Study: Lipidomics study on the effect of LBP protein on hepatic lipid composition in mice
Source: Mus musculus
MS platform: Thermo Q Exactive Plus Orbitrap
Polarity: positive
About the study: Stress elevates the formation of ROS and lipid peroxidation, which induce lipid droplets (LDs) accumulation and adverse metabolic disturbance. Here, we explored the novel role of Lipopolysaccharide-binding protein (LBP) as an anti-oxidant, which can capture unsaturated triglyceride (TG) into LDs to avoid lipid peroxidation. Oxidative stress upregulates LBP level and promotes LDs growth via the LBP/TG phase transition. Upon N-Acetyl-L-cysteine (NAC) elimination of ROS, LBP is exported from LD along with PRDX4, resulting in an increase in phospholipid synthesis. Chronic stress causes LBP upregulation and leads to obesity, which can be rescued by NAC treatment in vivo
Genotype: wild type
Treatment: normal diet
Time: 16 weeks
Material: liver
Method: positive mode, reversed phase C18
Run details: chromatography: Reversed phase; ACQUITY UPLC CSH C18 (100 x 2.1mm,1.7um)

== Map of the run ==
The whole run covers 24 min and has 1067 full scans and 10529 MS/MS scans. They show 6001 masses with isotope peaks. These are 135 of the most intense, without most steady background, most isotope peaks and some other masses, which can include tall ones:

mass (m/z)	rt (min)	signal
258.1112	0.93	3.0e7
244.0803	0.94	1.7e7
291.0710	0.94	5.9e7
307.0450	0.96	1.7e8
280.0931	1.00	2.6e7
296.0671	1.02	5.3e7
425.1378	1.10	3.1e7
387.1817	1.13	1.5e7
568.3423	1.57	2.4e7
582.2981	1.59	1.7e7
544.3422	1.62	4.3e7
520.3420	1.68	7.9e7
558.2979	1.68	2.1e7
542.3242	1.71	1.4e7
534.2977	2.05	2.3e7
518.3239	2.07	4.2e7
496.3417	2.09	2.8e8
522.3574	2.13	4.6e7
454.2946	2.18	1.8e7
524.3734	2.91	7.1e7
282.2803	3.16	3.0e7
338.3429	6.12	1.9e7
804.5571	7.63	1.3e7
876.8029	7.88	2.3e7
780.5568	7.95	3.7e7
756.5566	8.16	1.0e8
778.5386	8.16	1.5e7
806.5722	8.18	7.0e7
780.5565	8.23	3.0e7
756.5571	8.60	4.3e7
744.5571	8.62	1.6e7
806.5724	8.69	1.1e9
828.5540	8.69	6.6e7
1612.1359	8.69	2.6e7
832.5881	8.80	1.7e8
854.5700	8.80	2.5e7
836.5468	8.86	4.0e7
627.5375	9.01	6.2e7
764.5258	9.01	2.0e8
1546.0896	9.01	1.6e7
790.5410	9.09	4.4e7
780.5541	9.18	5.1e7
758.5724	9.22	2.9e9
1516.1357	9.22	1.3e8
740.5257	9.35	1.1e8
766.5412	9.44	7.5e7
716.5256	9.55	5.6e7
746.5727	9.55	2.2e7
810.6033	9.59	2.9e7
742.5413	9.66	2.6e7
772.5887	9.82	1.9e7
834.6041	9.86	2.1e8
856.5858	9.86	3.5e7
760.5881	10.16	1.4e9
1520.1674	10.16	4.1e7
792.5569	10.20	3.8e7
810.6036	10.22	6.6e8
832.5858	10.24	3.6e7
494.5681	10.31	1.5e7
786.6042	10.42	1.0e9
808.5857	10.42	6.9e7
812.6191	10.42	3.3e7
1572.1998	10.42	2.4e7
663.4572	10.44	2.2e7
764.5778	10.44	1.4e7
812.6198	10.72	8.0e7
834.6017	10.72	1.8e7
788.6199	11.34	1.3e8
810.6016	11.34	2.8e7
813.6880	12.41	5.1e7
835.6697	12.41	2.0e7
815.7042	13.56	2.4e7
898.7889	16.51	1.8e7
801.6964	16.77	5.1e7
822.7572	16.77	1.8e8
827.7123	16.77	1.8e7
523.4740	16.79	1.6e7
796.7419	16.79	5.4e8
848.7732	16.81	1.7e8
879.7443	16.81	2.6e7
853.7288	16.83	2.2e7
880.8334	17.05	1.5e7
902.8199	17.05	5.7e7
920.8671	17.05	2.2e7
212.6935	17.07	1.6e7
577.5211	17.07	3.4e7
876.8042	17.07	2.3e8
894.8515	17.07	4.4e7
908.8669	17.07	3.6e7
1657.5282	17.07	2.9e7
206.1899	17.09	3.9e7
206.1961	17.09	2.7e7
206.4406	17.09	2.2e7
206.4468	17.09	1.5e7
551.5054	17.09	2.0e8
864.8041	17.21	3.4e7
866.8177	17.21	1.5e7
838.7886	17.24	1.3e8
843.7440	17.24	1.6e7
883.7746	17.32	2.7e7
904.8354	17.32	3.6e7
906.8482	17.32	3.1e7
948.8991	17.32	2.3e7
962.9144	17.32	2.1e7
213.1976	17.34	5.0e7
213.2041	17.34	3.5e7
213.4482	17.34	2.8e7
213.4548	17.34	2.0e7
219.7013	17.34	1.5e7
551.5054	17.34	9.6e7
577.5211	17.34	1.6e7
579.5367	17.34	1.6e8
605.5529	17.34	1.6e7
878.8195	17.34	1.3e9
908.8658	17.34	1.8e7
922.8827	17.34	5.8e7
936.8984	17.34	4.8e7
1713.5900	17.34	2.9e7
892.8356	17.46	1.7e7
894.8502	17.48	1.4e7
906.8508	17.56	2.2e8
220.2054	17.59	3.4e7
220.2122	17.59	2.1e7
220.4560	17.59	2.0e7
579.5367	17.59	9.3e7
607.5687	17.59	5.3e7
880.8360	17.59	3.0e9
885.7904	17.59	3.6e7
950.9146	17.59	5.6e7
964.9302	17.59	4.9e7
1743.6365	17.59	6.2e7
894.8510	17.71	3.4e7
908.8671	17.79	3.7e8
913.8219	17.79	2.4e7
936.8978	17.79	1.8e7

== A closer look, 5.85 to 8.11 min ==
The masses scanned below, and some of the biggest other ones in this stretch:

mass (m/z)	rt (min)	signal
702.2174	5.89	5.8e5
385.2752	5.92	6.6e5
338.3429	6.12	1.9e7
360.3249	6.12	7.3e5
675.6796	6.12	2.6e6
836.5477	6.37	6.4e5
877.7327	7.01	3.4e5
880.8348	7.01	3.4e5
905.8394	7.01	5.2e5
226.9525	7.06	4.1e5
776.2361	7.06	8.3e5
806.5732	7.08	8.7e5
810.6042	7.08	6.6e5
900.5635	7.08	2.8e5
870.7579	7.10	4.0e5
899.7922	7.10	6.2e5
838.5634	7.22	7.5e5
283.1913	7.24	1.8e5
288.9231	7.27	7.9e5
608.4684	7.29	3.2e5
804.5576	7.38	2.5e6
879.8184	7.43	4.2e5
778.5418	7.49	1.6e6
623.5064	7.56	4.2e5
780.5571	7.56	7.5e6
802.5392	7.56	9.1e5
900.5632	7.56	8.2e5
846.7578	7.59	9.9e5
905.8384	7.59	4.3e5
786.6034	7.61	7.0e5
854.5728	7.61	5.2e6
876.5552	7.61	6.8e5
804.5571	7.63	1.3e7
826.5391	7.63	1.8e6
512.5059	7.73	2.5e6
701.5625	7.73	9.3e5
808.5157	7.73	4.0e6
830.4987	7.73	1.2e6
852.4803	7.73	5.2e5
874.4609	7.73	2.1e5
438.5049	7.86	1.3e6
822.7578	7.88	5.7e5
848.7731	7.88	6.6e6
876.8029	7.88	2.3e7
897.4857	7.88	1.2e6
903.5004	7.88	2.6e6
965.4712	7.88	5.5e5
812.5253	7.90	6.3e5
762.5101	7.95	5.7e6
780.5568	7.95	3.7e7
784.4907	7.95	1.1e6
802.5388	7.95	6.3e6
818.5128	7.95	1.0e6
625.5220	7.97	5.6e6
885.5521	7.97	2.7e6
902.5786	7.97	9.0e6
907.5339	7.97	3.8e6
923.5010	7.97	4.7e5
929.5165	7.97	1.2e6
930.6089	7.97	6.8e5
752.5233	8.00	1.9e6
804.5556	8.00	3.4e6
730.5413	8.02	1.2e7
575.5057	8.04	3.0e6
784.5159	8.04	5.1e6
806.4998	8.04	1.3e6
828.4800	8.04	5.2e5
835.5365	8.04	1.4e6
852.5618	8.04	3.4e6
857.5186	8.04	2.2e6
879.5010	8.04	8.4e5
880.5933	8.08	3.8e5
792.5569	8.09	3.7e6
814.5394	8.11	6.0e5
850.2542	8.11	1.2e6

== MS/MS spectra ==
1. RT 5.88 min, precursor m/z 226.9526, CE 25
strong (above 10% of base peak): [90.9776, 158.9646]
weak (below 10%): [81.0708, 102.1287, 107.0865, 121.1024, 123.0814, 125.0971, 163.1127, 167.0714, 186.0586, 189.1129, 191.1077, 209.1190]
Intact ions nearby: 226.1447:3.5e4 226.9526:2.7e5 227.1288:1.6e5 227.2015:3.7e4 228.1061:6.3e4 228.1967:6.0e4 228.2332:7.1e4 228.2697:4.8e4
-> Likely salt cluster ion. The spectrum may be mixed.

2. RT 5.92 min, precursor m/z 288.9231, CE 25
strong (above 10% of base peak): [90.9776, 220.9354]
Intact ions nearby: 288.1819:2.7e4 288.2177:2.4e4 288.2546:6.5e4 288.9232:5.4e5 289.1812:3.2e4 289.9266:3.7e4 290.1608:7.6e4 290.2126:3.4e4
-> Likely inorganic or metal-containing ion.

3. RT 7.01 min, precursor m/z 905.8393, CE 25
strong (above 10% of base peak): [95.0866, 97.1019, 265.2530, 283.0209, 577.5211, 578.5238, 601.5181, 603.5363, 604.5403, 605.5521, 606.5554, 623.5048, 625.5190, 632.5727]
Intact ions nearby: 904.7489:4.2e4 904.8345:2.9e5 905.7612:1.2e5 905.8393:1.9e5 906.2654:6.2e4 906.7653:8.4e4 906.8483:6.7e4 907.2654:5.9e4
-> Composition C57H110NO6+; not identified further. What was isolated is the M+1 isotope of that ion.

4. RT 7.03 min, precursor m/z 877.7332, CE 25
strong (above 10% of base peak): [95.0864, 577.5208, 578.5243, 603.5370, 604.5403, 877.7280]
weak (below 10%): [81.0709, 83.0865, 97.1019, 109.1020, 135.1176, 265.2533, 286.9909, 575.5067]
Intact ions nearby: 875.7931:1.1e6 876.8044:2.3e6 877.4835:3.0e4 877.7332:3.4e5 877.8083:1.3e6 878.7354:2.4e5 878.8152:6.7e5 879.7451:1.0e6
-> Small ions: 109.1020 C8H13+, 97.1019 C7H13+, 95.0864 C7H11+, 83.0865 C6H11+, 81.0709 C6H9+. The spectrum may be mixed.

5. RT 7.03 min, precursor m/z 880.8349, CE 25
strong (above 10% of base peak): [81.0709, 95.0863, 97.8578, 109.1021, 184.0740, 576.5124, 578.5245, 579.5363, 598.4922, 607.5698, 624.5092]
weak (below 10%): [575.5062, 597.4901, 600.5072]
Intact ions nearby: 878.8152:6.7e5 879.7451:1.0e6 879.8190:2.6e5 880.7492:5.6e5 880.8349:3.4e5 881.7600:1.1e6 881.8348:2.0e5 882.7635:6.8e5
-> Composition C55H110NO6+; not identified further. The spectrum may be mixed.

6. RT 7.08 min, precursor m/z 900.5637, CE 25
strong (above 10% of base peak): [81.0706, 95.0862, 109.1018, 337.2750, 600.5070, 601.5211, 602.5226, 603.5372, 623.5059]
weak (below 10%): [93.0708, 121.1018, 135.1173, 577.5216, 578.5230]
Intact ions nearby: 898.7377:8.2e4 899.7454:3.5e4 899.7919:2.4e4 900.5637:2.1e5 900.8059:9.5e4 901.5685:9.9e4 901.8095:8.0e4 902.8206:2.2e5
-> phosphatidylinositol; PI 38:6; C47H79O13P; [M+NH4]+.
Peak formulas, by exact mass: 623.5059 C34H72O7P+; 135.1173 C10H15+; 121.1018 C9H13+; 109.1018 C8H13+; 95.0862 C7H11+; 93.0708 C7H9+; 81.0706 C6H9+

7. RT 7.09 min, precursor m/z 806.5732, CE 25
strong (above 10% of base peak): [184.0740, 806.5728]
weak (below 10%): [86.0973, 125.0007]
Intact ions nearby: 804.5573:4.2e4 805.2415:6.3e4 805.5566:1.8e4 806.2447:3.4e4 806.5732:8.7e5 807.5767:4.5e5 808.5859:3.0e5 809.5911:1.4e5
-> [M+H]+ of PC 38:6, C46H80NO8P.
Peak formulas, by exact mass: 806.5728 precursor; 184.0740 C5H15NO4P+

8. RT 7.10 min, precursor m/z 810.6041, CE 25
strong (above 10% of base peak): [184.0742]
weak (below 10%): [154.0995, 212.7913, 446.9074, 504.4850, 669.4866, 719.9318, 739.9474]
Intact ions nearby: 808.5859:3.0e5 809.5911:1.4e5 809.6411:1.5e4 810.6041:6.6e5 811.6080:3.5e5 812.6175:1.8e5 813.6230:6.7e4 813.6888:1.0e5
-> Lipid: PC 38:4 (C46H84NO8P, [M+H]+).
Peak formulas, by exact mass: 184.0742 C5H15NO4P+

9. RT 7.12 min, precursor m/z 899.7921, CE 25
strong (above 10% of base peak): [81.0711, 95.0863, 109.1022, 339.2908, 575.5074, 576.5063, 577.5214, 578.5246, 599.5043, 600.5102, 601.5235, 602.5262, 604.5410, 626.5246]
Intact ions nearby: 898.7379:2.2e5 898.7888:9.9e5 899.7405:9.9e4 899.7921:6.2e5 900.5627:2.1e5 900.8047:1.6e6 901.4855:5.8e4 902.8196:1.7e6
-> Composition C57H104NO6+; not identified further. What was isolated is the M+1 isotope of that ion.

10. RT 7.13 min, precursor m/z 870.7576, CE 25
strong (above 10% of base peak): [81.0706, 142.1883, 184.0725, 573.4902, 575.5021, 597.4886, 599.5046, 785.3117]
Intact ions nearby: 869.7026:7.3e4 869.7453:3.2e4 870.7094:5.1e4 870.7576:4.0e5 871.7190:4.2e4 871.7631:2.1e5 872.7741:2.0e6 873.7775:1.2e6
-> Composition C53H101NNaO6+; not identified further. This ion alone may not settle the call.
Peak formulas, by exact mass: 599.5046 C37H68NaO4+; 597.4886 C37H66NaO4+; 573.4902 C35H66NaO4+; 81.0706 C6H9+

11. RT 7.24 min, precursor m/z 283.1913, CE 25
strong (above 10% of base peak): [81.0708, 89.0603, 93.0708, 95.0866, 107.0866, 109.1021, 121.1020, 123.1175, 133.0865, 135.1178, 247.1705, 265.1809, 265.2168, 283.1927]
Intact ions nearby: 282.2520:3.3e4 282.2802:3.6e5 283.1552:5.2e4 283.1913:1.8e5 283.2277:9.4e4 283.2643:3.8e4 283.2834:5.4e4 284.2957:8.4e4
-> Composition C16H27O4+; not identified further.
Peak formulas, by exact mass: 283.1927 precursor; 247.1705 C16H23O2+ (loss of 2 H2O); 135.1178 C10H15+ (loss of C6H12O4); 123.1175 C9H15+ (loss of C7H12O4); 121.1020 C9H13+ (loss of C7H14O4); 109.1021 C8H13+ (loss of C8H14O4); 107.0866 C8H11+ (loss of C8H16O4); 95.0866 C7H11+ (loss of C9H16O4); 93.0708 C7H9+ (loss of C9H18O4); 81.0708 C6H9+

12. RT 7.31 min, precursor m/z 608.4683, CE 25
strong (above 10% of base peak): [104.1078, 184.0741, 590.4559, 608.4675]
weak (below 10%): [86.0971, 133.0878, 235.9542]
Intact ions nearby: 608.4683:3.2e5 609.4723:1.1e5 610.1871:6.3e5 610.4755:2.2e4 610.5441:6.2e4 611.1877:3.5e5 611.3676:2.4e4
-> Lipid: LPC 24:0 (C32H66NO7P, [M+H]+).
Peak formulas, by exact mass: 608.4675 precursor; 184.0741 C5H15NO4P+; 104.1078 C5H14NO+; 86.0971 C5H12N+

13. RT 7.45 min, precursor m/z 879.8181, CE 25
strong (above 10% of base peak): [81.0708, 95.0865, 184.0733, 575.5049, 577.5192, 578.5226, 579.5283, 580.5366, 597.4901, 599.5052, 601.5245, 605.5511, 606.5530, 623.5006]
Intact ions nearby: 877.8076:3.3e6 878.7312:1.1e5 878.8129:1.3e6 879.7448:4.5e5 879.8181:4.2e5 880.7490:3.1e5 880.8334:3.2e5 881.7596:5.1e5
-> Small ions: 95.0865 C7H11+, 81.0708 C6H9+. The spectrum may be mixed.

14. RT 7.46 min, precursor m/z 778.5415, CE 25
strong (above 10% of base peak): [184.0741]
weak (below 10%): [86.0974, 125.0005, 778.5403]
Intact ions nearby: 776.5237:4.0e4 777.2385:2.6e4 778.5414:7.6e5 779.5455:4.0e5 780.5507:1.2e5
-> C44H77NO8P+; most likely C44H76NO8P as [M+H]+. No structure assigned. Class: Glycerophospholipids.
Peak formulas, by exact mass: 778.5403 precursor; 184.0741 C5H15NO4P+; 86.0974 C5H12N+

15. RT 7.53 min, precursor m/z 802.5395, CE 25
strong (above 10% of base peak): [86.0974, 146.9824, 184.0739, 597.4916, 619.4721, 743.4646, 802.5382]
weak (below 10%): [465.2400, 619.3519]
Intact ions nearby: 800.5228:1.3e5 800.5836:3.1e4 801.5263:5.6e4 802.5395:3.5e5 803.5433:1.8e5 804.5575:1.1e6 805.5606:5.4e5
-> C44H78NNaO8P+; most likely C44H78NO8P as [M+Na]+. No structure assigned. Class: Glycerophospholipids.
Peak formulas, by exact mass: 802.5382 precursor; 619.4721 C32H69NaO7P+ (loss of C12H9NO); 146.9824 C2H5NaO4P+; 86.0974 C5H12N+

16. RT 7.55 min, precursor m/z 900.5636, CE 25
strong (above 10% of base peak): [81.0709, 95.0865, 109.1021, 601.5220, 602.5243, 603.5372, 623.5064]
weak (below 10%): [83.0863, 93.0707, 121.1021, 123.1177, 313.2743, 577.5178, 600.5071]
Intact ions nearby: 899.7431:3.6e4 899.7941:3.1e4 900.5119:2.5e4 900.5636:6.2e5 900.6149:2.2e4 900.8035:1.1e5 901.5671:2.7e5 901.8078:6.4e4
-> Lipid: PI 38:6 (C47H79O13P, [M+NH4]+).
Peak formulas, by exact mass: 601.5220 C39H69O4+; 123.1177 C9H15+; 121.1021 C9H13+; 109.1021 C8H13+; 95.0865 C7H11+; 93.0707 C7H9+; 83.0863 C6H11+; 81.0709 C6H9+

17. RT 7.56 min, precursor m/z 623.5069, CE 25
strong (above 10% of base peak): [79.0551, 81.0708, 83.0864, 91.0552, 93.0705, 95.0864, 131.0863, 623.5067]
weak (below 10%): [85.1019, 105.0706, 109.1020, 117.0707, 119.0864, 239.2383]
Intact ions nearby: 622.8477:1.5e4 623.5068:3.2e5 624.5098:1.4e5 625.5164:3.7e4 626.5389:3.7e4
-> Appears at about the same time as scan 16, which has this ion among its fragments, so it may be a piece formed before the scan. Going by this scan only: C41H67O4+; most likely C41H68O5 as [M+H-H2O]+. No structure assigned. Class: Glycerolipids.
Peak formulas, by exact mass: 623.5067 precursor; 239.2383 C16H31O+; 131.0863 C10H11+; 119.0864 C9H11+; 117.0707 C9H9+; 109.1020 C8H13+; 105.0706 C8H9+; 95.0864 C7H11+; 93.0705 C7H9+; 91.0552 C7H7+; 85.1019 C6H13+; 83.0864 C6H11+; 81.0708 C6H9+; 79.0551 C6H7+

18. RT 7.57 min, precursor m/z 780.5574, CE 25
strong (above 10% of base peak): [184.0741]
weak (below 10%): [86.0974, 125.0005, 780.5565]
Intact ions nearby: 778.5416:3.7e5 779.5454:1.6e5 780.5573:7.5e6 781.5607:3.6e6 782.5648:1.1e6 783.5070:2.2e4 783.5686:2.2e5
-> Comes out with scan 15, and together they fit one molecule, C44H78NO8P, as [M+Na]+ there and [M+H]+ here. So this ion is probably C44H79NO8P+.
Peak formulas, by exact mass: 780.5565 precursor; 184.0741 C5H15NO4P+; 86.0974 C5H12N+

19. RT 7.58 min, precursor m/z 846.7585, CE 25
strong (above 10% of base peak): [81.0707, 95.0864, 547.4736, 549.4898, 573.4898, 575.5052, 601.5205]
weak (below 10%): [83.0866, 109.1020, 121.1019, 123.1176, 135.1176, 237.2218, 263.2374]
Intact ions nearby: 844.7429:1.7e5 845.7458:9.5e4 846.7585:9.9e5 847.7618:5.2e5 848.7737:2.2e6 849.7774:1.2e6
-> Level 3: TG 50:3 | C53H96O6 | [M+NH4]+.
Peak formulas, by exact mass: 135.1176 C10H15+; 123.1176 C9H15+; 121.1019 C9H13+; 109.1020 C8H13+; 95.0864 C7H11+; 83.0866 C6H11+; 81.0707 C6H9+

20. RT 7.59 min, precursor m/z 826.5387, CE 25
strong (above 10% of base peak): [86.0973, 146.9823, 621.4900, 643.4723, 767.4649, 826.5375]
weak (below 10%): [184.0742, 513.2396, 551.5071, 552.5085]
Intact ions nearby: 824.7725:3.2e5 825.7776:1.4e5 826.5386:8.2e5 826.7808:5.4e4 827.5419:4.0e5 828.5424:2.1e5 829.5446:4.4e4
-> C46H78NNaO8P+; most likely C46H78NO8P as [M+Na]+. No structure assigned. Class: Glycerophospholipids.
Peak formulas, by exact mass: 826.5375 precursor; 643.4723 C34H69NaO7P+ (loss of C12H9NO); 146.9823 C2H5NaO4P+; 86.0973 C5H12N+

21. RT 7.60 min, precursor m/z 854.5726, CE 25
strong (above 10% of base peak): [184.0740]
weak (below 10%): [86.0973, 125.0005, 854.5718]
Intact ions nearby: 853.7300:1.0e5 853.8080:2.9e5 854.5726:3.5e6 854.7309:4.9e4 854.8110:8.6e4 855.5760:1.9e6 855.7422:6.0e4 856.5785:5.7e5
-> [M+H]+ of PC 42:10, C50H80NO8P.
Peak formulas, by exact mass: 854.5718 precursor; 184.0740 C5H15NO4P+; 86.0973 C5H12N+

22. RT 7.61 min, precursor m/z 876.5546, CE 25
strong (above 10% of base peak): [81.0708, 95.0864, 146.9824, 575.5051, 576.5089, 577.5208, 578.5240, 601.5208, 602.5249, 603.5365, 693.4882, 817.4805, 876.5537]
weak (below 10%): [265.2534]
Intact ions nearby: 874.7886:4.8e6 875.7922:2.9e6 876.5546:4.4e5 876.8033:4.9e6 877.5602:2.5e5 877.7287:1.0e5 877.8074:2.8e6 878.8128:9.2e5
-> Elutes with scan 21, and the two masses fit one molecule, C50H80NO8P, as [M+H]+ there and [M+Na]+ here. Probably PC 42:10, C50H80NO8P, as [M+Na]+. A better scan would help confirm this. The spectrum may be mixed.
Peak formulas, by exact mass: 876.5537 precursor; 693.4882 C38H71NaO7P+ (loss of C12H9NO); 603.5365 C37H72NaO4+; 601.5208 C37H70NaO4+; 577.5208 C35H70NaO4+; 575.5051 C35H68NaO4+; 146.9824 C2H5NaO4P+; 95.0864 C7H11+; 81.0708 C6H9+

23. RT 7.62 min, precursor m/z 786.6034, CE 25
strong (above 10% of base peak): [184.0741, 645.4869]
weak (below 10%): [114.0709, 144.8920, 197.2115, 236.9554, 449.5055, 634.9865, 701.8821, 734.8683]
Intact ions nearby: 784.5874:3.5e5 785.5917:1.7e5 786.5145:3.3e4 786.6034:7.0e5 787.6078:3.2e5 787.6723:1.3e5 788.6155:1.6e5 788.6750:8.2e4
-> Fragments are those of a phosphatidylcholine. Mass fits PC 36:2, C44H84NO8P, as [M+H]+.
Peak formulas, by exact mass: 184.0741 C5H15NO4P+

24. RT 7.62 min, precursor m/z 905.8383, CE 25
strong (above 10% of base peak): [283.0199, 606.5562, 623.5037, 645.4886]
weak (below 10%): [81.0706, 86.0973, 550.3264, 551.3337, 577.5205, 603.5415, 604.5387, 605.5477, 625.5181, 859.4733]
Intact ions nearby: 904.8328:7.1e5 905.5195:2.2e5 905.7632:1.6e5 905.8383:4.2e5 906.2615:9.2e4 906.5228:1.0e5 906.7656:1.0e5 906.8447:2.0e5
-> Composition C57H110NO6+; not identified further. What was isolated is the M+1 isotope of that ion. The spectrum may be mixed.

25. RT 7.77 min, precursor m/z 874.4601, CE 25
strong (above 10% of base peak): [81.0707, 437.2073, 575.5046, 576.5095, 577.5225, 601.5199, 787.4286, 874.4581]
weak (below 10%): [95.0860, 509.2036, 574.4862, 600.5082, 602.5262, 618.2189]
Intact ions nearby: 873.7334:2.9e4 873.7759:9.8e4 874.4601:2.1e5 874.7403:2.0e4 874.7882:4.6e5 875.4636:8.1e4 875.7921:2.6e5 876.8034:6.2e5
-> Small ions: 95.0860 C7H11+, 81.0707 C6H9+. The spectrum may be mixed.

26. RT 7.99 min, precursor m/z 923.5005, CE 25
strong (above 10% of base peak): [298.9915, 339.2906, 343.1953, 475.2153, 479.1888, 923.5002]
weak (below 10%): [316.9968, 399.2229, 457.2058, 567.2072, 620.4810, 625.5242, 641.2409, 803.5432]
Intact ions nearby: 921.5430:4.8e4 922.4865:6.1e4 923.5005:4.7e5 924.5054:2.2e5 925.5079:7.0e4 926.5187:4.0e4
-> Not annotated.

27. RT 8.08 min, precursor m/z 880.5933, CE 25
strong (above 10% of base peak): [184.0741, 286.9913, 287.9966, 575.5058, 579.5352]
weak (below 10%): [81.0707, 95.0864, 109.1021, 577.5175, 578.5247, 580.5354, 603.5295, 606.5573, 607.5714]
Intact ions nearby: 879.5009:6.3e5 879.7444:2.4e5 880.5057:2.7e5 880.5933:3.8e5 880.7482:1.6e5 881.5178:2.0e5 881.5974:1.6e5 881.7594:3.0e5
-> Small ions: 109.1021 C8H13+, 95.0864 C7H11+, 81.0707 C6H9+. The spectrum may be mixed.

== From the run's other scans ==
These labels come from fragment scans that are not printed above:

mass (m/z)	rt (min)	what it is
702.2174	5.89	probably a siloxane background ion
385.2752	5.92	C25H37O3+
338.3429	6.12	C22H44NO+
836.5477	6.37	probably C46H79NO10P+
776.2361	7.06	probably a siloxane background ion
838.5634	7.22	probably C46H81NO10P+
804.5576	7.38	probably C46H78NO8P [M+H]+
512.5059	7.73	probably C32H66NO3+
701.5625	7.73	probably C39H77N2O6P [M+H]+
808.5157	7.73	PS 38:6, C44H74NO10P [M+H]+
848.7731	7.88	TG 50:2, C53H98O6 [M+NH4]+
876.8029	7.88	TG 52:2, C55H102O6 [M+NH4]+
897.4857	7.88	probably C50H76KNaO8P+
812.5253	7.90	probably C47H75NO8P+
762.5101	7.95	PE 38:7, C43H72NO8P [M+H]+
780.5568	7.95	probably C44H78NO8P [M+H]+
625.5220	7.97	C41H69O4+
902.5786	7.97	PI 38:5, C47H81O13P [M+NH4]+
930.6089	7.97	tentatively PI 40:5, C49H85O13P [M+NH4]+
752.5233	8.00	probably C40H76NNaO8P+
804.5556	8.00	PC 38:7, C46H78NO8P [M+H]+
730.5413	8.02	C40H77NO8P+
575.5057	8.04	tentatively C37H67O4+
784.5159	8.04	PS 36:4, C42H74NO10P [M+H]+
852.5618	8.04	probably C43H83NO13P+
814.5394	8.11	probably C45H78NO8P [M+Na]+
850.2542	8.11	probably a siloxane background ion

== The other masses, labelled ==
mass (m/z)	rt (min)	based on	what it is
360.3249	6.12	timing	probably [M+Na]+ of the molecule that gives 338.3429 (C22H43NO)
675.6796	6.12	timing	probably [2M+H]+ of the molecule that gives 338.3429 (C22H43NO)
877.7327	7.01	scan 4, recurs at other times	unlabelled (perhaps background, or a peak's tail)
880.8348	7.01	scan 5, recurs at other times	probably C55H110NO6+ (the spectrum may be mixed) (perhaps background, or a peak's tail)
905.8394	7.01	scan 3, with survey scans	probably an isotope peak of 904.8351
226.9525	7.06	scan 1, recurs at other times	probably a salt cluster ion (perhaps background, or a peak's tail)
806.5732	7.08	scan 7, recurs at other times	PC 38:6, C46H80NO8P [M+H]+ (perhaps background, or a peak's tail)
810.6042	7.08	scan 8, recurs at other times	PC 38:4, C46H84NO8P [M+H]+ (perhaps background, or a peak's tail)
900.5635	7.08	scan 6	PI 38:6, C47H79O13P [M+NH4]+
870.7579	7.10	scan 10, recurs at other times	probably C53H101NNaO6+ (perhaps background, or a peak's tail)
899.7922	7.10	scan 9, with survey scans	probably an isotope peak of 898.7888
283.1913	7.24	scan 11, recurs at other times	C16H27O4+ (perhaps background, or a peak's tail)
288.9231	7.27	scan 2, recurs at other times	probably an inorganic or metal-containing ion (perhaps background, or a peak's tail)
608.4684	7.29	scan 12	LPC 24:0, C32H66NO7P [M+H]+
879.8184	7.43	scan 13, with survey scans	probably an isotope peak of 876.8037
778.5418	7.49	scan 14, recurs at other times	probably C44H76NO8P [M+H]+ (perhaps background, or a peak's tail)
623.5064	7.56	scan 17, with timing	C41H67O4+, probably an in-source fragment of the molecule that gives 900.5632 (PI 38:6)
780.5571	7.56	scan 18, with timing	probably [M+H]+ of the molecule that gives 802.5392 (C44H78NO8P)
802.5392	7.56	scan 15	probably C44H78NO8P [M+Na]+
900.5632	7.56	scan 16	PI 38:6, C47H79O13P [M+NH4]+
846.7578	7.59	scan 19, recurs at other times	TG 50:3, C53H96O6 [M+NH4]+ (perhaps background, or a peak's tail)
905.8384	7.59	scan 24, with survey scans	probably an isotope peak of 904.8334
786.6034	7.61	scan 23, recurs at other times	PC 36:2, C44H84NO8P [M+H]+ (perhaps background, or a peak's tail)
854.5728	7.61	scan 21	PC 42:10, C50H80NO8P [M+H]+
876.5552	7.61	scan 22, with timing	probably [M+Na]+ of the molecule that gives 854.5728 (PC 42:10)
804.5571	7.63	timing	probably [M+H]+ of the molecule that gives 826.5391 (C46H78NO8P)
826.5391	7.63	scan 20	probably C46H78NO8P [M+Na]+
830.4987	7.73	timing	probably [M+Na]+ of the molecule that gives 808.5157 (PS 38:6)
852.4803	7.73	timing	probably [M+2Na-H]+ of the molecule that gives 808.5157 (PS 38:6)
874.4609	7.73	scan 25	unlabelled
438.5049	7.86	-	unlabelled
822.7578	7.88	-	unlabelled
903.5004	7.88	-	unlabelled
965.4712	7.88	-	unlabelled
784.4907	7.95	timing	probably [M+Na]+ of the molecule that gives 762.5101 (PE 38:7)
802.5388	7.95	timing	probably [M+Na]+ of the molecule that gives 780.5568 (C44H78NO8P)
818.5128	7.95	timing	probably [M+K]+ of the molecule that gives 780.5568 (C44H78NO8P)
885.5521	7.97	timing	probably [M+H]+ of the molecule that gives 902.5786 (PI 38:5)
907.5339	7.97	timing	probably [M+Na]+ of the molecule that gives 902.5786 (PI 38:5)
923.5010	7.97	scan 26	unlabelled
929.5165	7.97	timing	probably [M+2Na-H]+ of the molecule that gives 902.5786 (PI 38:5)
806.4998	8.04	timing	probably [M+Na]+ of the molecule that gives 784.5159 (PS 36:4)
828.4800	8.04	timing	probably [M+2Na-H]+ of the molecule that gives 784.5159 (PS 36:4)
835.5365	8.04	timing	probably [M+H]+ of the molecule that gives 852.5618 (C43H79O13P)
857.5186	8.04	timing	probably [M+Na]+ of the molecule that gives 852.5618 (C43H79O13P)
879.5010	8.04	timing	probably [M+2Na-H]+ of the molecule that gives 852.5618 (C43H79O13P)
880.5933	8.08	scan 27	unlabelled
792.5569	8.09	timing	probably [M+H]+ of the molecule that gives 814.5394 (C45H78NO8P)

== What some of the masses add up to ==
- At 6.12 min, 3 masses probably come from one molecule, C22H43NO: 338.3429 [M+H]+, 360.3249 [M+Na]+ and 675.6796 [2M+H]+.
- At 7.56 min, 2 masses probably come from one molecule, PI 38:6 (C47H79O13P): 900.5632 [M+NH4]+ and 623.5064 fragment.
- At 7.56 min, 2 masses probably come from one molecule, C44H78NO8P: 802.5392 [M+Na]+ and 780.5571 [M+H]+.
- At 7.61 min, 2 masses probably come from one molecule, PC 42:10 (C50H80NO8P): 854.5728 [M+H]+ and 876.5552 [M+Na]+.
- At 7.63 min, 2 masses probably come from one molecule, C46H78NO8P: 826.5391 [M+Na]+ and 804.5571 [M+H]+.
- At 7.73 min, 3 masses probably come from one molecule, PS 38:6 (C44H74NO10P): 808.5157 [M+H]+, 830.4987 [M+Na]+ and 852.4803 [M+2Na-H]+.
- At 7.95 min, 2 masses probably come from one molecule, PE 38:7 (C43H72NO8P): 762.5101 [M+H]+ and 784.4907 [M+Na]+.
- At 7.95 min, 3 masses probably come from one molecule, C44H78NO8P: 780.5568 [M+H]+, 802.5388 [M+Na]+ and 818.5128 [M+K]+.
- At 7.97 min, 4 masses probably come from one molecule, PI 38:5 (C47H81O13P): 902.5786 [M+NH4]+, 885.5521 [M+H]+, 907.5339 [M+Na]+ and 929.5165 [M+2Na-H]+.
- At 8.04 min, 3 masses probably come from one molecule, PS 36:4 (C42H74NO10P): 784.5159 [M+H]+, 806.4998 [M+Na]+ and 828.4800 [M+2Na-H]+.
- At 8.04 min, 4 masses probably come from one molecule, C43H79O13P: 852.5618 [M+NH4]+, 835.5365 [M+H]+, 857.5186 [M+Na]+ and 879.5010 [M+2Na-H]+.
- At 8.11 min, 2 masses probably come from one molecule, C45H78NO8P: 814.5394 [M+Na]+ and 792.5569 [M+H]+.